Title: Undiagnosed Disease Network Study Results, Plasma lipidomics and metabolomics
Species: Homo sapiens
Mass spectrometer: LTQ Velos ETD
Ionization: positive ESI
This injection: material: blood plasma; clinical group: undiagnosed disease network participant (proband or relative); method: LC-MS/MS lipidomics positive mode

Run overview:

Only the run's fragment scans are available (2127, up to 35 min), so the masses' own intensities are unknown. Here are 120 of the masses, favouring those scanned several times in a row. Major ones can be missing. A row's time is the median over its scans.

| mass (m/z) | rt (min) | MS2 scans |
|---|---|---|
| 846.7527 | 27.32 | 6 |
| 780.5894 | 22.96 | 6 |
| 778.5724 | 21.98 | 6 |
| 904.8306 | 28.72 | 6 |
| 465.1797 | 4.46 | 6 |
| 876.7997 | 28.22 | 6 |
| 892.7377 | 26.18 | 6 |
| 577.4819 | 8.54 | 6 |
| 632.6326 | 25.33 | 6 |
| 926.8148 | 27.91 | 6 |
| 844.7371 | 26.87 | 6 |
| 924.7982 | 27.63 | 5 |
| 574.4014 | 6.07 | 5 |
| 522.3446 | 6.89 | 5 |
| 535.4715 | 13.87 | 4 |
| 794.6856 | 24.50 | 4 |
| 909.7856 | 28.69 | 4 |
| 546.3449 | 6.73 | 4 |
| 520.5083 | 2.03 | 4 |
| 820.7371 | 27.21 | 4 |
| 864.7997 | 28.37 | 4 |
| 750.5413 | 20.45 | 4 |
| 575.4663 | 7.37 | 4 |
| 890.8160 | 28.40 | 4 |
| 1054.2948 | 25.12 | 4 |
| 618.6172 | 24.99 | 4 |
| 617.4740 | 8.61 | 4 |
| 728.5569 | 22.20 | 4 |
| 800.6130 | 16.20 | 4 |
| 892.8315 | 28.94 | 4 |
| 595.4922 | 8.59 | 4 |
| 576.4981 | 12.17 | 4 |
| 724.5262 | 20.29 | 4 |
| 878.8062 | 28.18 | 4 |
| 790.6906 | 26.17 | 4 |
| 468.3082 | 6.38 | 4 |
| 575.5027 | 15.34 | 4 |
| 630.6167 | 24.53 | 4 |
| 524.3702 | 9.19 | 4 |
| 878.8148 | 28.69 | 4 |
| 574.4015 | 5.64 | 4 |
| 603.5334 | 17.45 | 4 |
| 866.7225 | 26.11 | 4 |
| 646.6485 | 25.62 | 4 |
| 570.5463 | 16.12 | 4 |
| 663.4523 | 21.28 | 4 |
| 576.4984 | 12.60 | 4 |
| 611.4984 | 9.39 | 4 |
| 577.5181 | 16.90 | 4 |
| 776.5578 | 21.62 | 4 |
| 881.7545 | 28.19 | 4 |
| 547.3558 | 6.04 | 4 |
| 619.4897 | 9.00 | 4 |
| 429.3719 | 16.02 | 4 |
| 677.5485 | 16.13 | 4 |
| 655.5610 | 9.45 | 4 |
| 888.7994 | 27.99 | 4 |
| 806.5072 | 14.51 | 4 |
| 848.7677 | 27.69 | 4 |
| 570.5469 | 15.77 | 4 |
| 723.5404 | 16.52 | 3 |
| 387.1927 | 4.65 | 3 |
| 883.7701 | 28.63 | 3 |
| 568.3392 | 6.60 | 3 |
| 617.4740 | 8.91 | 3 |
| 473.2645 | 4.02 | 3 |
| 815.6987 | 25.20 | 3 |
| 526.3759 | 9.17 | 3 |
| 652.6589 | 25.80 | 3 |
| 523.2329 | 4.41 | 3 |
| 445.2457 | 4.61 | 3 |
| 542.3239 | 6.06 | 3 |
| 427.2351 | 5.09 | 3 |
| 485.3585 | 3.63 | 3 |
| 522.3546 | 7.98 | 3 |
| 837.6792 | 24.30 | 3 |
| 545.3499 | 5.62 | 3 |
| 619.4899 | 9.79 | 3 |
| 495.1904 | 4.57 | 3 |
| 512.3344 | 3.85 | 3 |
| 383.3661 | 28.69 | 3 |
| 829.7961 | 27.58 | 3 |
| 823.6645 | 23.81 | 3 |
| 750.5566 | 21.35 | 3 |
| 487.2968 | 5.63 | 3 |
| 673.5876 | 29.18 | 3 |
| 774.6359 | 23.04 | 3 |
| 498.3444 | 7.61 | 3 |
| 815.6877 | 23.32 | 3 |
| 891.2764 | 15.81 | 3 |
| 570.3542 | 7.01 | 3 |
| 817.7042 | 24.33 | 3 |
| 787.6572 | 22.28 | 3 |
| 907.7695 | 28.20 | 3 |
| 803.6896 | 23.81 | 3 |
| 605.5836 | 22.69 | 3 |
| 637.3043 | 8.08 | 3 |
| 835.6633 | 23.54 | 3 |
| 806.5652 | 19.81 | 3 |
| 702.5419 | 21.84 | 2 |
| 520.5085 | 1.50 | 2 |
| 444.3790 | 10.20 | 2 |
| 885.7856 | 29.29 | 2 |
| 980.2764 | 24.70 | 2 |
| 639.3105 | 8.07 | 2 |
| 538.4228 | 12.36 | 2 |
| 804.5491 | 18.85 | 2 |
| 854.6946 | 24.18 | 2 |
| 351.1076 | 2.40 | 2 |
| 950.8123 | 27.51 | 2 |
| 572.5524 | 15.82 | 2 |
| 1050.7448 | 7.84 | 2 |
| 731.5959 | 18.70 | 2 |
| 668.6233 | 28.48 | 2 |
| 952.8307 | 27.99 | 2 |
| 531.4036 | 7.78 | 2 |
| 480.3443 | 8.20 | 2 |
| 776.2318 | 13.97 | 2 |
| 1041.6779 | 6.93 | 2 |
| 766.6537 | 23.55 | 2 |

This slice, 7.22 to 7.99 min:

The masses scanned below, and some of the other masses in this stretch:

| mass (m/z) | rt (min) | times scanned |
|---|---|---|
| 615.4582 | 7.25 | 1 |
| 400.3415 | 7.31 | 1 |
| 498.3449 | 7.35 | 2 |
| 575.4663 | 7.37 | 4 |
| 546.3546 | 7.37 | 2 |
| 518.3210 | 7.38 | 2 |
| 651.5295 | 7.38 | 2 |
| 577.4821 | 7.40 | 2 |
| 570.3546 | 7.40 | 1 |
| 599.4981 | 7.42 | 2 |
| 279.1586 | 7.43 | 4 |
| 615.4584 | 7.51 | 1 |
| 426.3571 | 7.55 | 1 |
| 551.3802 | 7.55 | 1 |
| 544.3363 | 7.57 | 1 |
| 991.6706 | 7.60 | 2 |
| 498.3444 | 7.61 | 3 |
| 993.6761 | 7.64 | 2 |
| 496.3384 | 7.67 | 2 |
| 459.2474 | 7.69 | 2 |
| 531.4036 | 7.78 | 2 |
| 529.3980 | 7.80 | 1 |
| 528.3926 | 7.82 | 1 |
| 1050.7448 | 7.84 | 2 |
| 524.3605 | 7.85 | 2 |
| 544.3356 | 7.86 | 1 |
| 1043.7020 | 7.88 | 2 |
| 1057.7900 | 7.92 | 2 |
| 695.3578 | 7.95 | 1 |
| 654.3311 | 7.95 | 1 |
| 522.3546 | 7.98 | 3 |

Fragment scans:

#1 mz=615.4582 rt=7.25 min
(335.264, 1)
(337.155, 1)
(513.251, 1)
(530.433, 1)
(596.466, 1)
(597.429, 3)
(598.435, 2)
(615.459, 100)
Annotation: Best ion formula, uncertain: C36H64NaO6+. A better scan would help confirm this.

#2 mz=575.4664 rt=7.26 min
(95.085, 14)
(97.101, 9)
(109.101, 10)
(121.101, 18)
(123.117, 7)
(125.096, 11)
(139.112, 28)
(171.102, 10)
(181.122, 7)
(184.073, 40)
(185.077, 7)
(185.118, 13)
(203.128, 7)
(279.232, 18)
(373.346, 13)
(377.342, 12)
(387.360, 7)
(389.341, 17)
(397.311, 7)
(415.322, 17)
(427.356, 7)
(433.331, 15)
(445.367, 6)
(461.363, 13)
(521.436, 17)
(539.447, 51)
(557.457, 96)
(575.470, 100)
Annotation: Losses from the precursor: H2O to 557.457, 2 H2O to 539.447, 3 H2O to 521.436. Low-mass fragments fit 171.102 C9H15O3+, 139.112 C9H15O+, 125.096 C8H13O+, 123.117 C9H15+, 121.101 C9H13+, 109.101 C8H13+, 97.101 C7H13+, 95.085 C7H11+.

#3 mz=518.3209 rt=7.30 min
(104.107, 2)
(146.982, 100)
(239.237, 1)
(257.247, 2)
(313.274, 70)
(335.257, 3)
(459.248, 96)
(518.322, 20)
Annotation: Tentatively the lipid LPC 16:0 (C24H50NO7P, [M+Na]+). Confidence 0.64.
Peaks:
146.982 = C2H5NaO4P+
313.274 = C19H37O3+
459.248 = C21H41NaO7P+ (C3H9N lost)
518.322 = C24H50NNaO7P+ precursor

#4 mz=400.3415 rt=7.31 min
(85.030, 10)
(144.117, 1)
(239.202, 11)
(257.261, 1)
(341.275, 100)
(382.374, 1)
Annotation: Composition C23H46NO4+; not identified further. Some main peaks are unassigned, so the spectrum may be mixed.

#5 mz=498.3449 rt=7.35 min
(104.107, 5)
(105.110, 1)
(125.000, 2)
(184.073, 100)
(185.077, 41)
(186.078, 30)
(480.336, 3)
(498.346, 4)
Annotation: Best ion formula, uncertain: C24H51NO7P+. What was isolated is the M+2 isotope of that ion. Confidence 0.80.

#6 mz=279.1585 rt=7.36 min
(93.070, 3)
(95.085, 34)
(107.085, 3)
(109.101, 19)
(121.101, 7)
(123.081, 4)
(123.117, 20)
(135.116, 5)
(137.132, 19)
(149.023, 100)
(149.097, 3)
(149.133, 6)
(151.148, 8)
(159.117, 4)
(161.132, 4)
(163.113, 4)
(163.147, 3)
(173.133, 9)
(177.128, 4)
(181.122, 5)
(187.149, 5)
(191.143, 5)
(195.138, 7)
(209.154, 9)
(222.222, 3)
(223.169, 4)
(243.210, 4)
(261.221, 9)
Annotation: Ion C16H23O4+, likely [M+H]+ of C16H22O4; structure open. Confidence 0.98. Class: Benzene and substituted derivatives.
Peaks:
95.085 = C7H11+
109.101 = C8H13+
121.101 = C9H13+
123.117 = C9H15+
135.116 = C10H15+
137.132 = C10H17+
149.023 = C8H5O3+
149.133 = C11H17+
151.148 = C11H19+
163.113 = C11H15O+
173.133 = C13H17+
181.122 = C11H17O2+ (C5H6O2 lost)
187.149 = C14H19+ (C2H4O4 lost)
191.143 = C13H19O+ (C3H4O3 lost)
195.138 = C12H19O2+ (C4H4O2 lost)
209.154 = C13H21O2+ (C3H2O2 lost)
223.169 = C14H23O2+ (C2O2 lost)

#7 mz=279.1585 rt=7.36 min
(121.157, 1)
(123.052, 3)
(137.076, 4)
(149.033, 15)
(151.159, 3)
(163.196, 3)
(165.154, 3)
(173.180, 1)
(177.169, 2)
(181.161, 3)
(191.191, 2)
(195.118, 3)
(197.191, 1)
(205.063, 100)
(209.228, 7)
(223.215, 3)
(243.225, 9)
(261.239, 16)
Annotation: Composition C16H23O4+; not identified further. A better scan would help confirm this. Some main peaks are unassigned, so the spectrum may be mixed.

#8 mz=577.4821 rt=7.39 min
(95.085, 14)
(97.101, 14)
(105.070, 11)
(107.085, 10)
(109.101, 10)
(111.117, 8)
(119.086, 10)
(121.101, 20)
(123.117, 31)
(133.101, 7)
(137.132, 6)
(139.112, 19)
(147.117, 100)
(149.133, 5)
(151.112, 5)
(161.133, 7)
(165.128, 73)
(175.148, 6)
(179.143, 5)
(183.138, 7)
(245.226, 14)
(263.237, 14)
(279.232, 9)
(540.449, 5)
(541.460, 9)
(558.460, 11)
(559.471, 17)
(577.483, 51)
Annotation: Best ion formula, uncertain: C36H65O5+. A better scan would help confirm this. Confidence 0.74.
Peaks:
95.085 = C7H11+
97.101 = C7H13+
105.070 = C8H9+
107.085 = C8H11+
109.101 = C8H13+
111.117 = C8H15+
119.086 = C9H11+
121.101 = C9H13+
123.117 = C9H15+
133.101 = C10H13+
137.132 = C10H17+
139.112 = C9H15O+
147.117 = C11H15+
149.133 = C11H17+
151.112 = C10H15O+
161.133 = C12H17+
165.128 = C11H17O+
175.148 = C13H19+
179.143 = C12H19O+
183.138 = C11H19O2+
245.226 = C18H29+
263.237 = C18H31O+
279.232 = C18H31O2+
541.460 = C36H61O3+ (2 H2O lost)
559.471 = C36H63O4+ (H2O lost)
577.483 = C36H65O5+ precursor

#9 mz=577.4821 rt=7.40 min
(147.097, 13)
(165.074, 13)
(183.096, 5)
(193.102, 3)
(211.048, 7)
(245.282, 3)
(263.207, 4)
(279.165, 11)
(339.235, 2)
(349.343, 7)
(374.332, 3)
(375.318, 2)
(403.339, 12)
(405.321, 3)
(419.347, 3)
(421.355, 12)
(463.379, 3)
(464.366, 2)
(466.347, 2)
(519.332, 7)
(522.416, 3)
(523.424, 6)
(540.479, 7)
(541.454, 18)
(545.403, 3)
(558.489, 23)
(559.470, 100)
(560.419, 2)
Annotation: Best ion formula, uncertain: C36H65O5+.

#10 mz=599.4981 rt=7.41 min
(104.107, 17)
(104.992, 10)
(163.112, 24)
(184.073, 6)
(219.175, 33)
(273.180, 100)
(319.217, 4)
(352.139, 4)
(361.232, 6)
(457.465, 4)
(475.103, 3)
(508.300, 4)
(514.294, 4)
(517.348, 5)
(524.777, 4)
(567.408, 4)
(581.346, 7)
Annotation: Candidate ion formulas, none certain: C34H67N2O6+, score 0.70. Under C34H67N2O6+: fragments: 361.232 C17H33N2O6+, 273.180 C13H25N2O4+, 219.175 C15H23O+, 163.112 C11H15O+, 104.107 C5H14NO+.

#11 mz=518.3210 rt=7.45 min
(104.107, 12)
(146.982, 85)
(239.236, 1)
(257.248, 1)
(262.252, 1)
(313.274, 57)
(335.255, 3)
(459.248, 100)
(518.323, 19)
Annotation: Tentatively the lipid LPC 16:0 (C24H50NO7P, [M+Na]+). Confidence 0.64.
Peaks:
104.107 = C5H14NO+
146.982 = C2H5NaO4P+
313.274 = C19H37O3+
459.248 = C21H41NaO7P+ (C3H9N lost)
518.323 = C24H50NNaO7P+ precursor

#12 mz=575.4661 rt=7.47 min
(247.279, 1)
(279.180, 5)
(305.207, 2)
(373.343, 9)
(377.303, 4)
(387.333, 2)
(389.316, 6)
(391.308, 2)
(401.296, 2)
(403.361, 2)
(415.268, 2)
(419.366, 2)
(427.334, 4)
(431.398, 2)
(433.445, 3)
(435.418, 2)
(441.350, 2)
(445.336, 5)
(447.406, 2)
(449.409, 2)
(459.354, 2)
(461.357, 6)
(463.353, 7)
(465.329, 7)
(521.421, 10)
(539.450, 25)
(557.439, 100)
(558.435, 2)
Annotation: Best ion formula, uncertain: C36H63O5+. A better scan would help confirm this. Some main peaks are unassigned, so the spectrum may be mixed.

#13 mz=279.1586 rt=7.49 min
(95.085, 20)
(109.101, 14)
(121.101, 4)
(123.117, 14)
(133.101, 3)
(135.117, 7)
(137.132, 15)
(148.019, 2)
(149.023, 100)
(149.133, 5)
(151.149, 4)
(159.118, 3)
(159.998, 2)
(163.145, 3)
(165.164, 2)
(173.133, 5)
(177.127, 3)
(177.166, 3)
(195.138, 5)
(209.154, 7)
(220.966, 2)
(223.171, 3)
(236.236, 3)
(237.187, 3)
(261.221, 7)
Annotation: Ion C16H23O4+, likely [M+H]+ of C16H22O4; structure open. Confidence 0.99.
Peaks:
95.085 = C7H11+
109.101 = C8H13+
123.117 = C9H15+
135.117 = C10H15+
137.132 = C10H17+
149.023 = C8H5O3+
149.133 = C11H17+
151.149 = C11H19+
173.133 = C13H17+
195.138 = C12H19O2+ (C4H4O2 lost)
209.154 = C13H21O2+ (C3H2O2 lost)

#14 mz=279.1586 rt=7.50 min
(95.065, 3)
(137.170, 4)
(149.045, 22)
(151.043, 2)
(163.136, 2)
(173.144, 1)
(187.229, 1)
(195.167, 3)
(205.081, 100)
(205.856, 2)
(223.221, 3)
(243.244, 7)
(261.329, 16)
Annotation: Best ion formula, uncertain: C16H23O4+. Some main peaks are unassigned, so the spectrum may be mixed.

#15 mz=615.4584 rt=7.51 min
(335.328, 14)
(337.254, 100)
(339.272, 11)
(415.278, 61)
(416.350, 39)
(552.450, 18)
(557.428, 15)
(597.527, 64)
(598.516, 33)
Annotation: Best ion formula, uncertain: C36H64NaO6+. A better scan would help confirm this.

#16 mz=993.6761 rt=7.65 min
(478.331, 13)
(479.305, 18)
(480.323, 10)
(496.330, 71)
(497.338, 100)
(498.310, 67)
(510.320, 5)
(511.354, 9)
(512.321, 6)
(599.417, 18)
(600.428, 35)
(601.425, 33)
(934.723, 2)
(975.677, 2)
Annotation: Best ion formula, uncertain: C48H101N2O14P2+. What was isolated is the M+2 isotope of that ion. Confidence 0.58.

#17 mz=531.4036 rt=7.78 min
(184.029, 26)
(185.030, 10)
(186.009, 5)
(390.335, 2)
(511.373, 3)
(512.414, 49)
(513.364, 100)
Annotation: Best ion formula, uncertain: C33H55O5+. A better scan would help confirm this. Some main peaks are unassigned, so the spectrum may be mixed.

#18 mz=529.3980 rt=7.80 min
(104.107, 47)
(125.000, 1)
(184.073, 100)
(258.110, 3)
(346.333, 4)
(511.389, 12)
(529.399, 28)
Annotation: Losses from the precursor: H2O to 511.389. Candidate ion formulas, none certain: C32H53N2O4+, score 0.76; C25H58N2O7P+, score 0.10. Top candidate: [M+H]+ of C32H52N2O4. Under C32H53N2O4+: assigned product ions: 511.389 C32H51N2O3+, 104.107 C5H14NO+.

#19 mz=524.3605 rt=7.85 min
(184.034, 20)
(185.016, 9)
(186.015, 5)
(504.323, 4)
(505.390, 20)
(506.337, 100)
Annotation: Best ion formula, uncertain: C26H53NO7P+. What was isolated is the M+2 isotope of that ion. Confidence 0.76.

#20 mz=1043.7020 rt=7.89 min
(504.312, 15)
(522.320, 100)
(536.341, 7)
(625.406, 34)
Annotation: Best ion formula, uncertain: C52H105N2O14P2+. A better scan would help confirm this. Some main peaks are unassigned, so the spectrum may be mixed.

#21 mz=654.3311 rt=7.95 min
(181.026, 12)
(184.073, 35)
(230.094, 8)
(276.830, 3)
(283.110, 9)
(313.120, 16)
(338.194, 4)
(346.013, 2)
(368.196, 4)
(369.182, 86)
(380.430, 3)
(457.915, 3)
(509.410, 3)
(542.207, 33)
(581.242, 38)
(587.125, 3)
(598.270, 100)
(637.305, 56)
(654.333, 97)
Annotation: Best ion formula, uncertain: C33H54NO8P2+. A better scan would help confirm this. Confidence 0.79.
Peaks:
181.026 = C5H10O5P+
184.073 = C5H15NO4P+
230.094 = C10H17NO3P+
283.110 = C14H20O4P+
313.120 = C15H22O5P+
369.182 = C19H30O5P+
542.207 = C25H38NO8P2+
581.242 = C29H43O8P2+ (C4H11N lost)
598.270 = C29H46NO8P2+ (C4H8 lost)
637.305 = C33H51O8P2+ (NH3 lost)
654.333 = C33H54NO8P2+ precursor

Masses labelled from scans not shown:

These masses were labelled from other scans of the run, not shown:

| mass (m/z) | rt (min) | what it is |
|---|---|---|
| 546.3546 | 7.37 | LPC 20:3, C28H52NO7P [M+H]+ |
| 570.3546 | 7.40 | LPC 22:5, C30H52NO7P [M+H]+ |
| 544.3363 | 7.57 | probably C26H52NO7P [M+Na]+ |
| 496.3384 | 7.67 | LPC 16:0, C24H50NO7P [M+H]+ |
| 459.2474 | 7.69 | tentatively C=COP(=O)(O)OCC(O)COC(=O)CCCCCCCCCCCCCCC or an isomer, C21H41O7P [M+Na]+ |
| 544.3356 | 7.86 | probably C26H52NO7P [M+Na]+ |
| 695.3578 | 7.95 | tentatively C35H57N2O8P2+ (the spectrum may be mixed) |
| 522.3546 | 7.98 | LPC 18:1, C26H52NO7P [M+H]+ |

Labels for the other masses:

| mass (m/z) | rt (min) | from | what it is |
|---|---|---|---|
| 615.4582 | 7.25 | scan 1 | tentatively C36H64NaO6+ |
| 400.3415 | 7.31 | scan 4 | probably C23H46NO4+ (the spectrum may be mixed) |
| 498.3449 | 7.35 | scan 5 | perhaps an isotope peak of C24H51NO7P+ |
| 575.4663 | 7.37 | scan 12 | tentatively C36H63O5+ (the spectrum may be mixed) |
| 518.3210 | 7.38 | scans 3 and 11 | tentatively LPC 16:0, C24H50NO7P [M+Na]+ |
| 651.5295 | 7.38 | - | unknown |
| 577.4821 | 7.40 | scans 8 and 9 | tentatively C36H65O5+ |
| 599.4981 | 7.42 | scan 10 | unknown |
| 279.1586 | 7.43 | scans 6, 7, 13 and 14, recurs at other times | probably C16H22O4 [M+H]+ (perhaps background, or a peak's tail) |
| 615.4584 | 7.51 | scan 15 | tentatively C36H64NaO6+ |
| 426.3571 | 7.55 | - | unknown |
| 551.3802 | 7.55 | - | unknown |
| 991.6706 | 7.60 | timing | probably [2M+H]+ of the molecule that gives 496.3384 (LPC 16:0) |
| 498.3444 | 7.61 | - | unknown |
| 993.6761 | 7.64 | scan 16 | perhaps an isotope peak of C48H101N2O14P2+ |
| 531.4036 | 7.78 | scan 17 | tentatively C33H55O5+ (the spectrum may be mixed) |
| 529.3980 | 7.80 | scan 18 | unknown |
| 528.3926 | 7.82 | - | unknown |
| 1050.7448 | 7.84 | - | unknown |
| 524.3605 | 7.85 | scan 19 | perhaps an isotope peak of C26H53NO7P+ |
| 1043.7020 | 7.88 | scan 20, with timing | probably [2M+H]+ of the molecule that gives 544.3356 (C26H52NO7P) |
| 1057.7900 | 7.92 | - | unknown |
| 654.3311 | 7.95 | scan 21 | tentatively C33H54NO8P2+ |

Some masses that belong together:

- At 7.67 min, 2 masses probably come from one molecule, LPC 16:0 (C24H50NO7P): 496.3384 [M+H]+ and 991.6706 [2M+H]+.
- At 7.86 min, 2 masses probably come from one molecule, C26H52NO7P: 544.3356 [M+Na]+ and 1043.7020 [2M+H]+.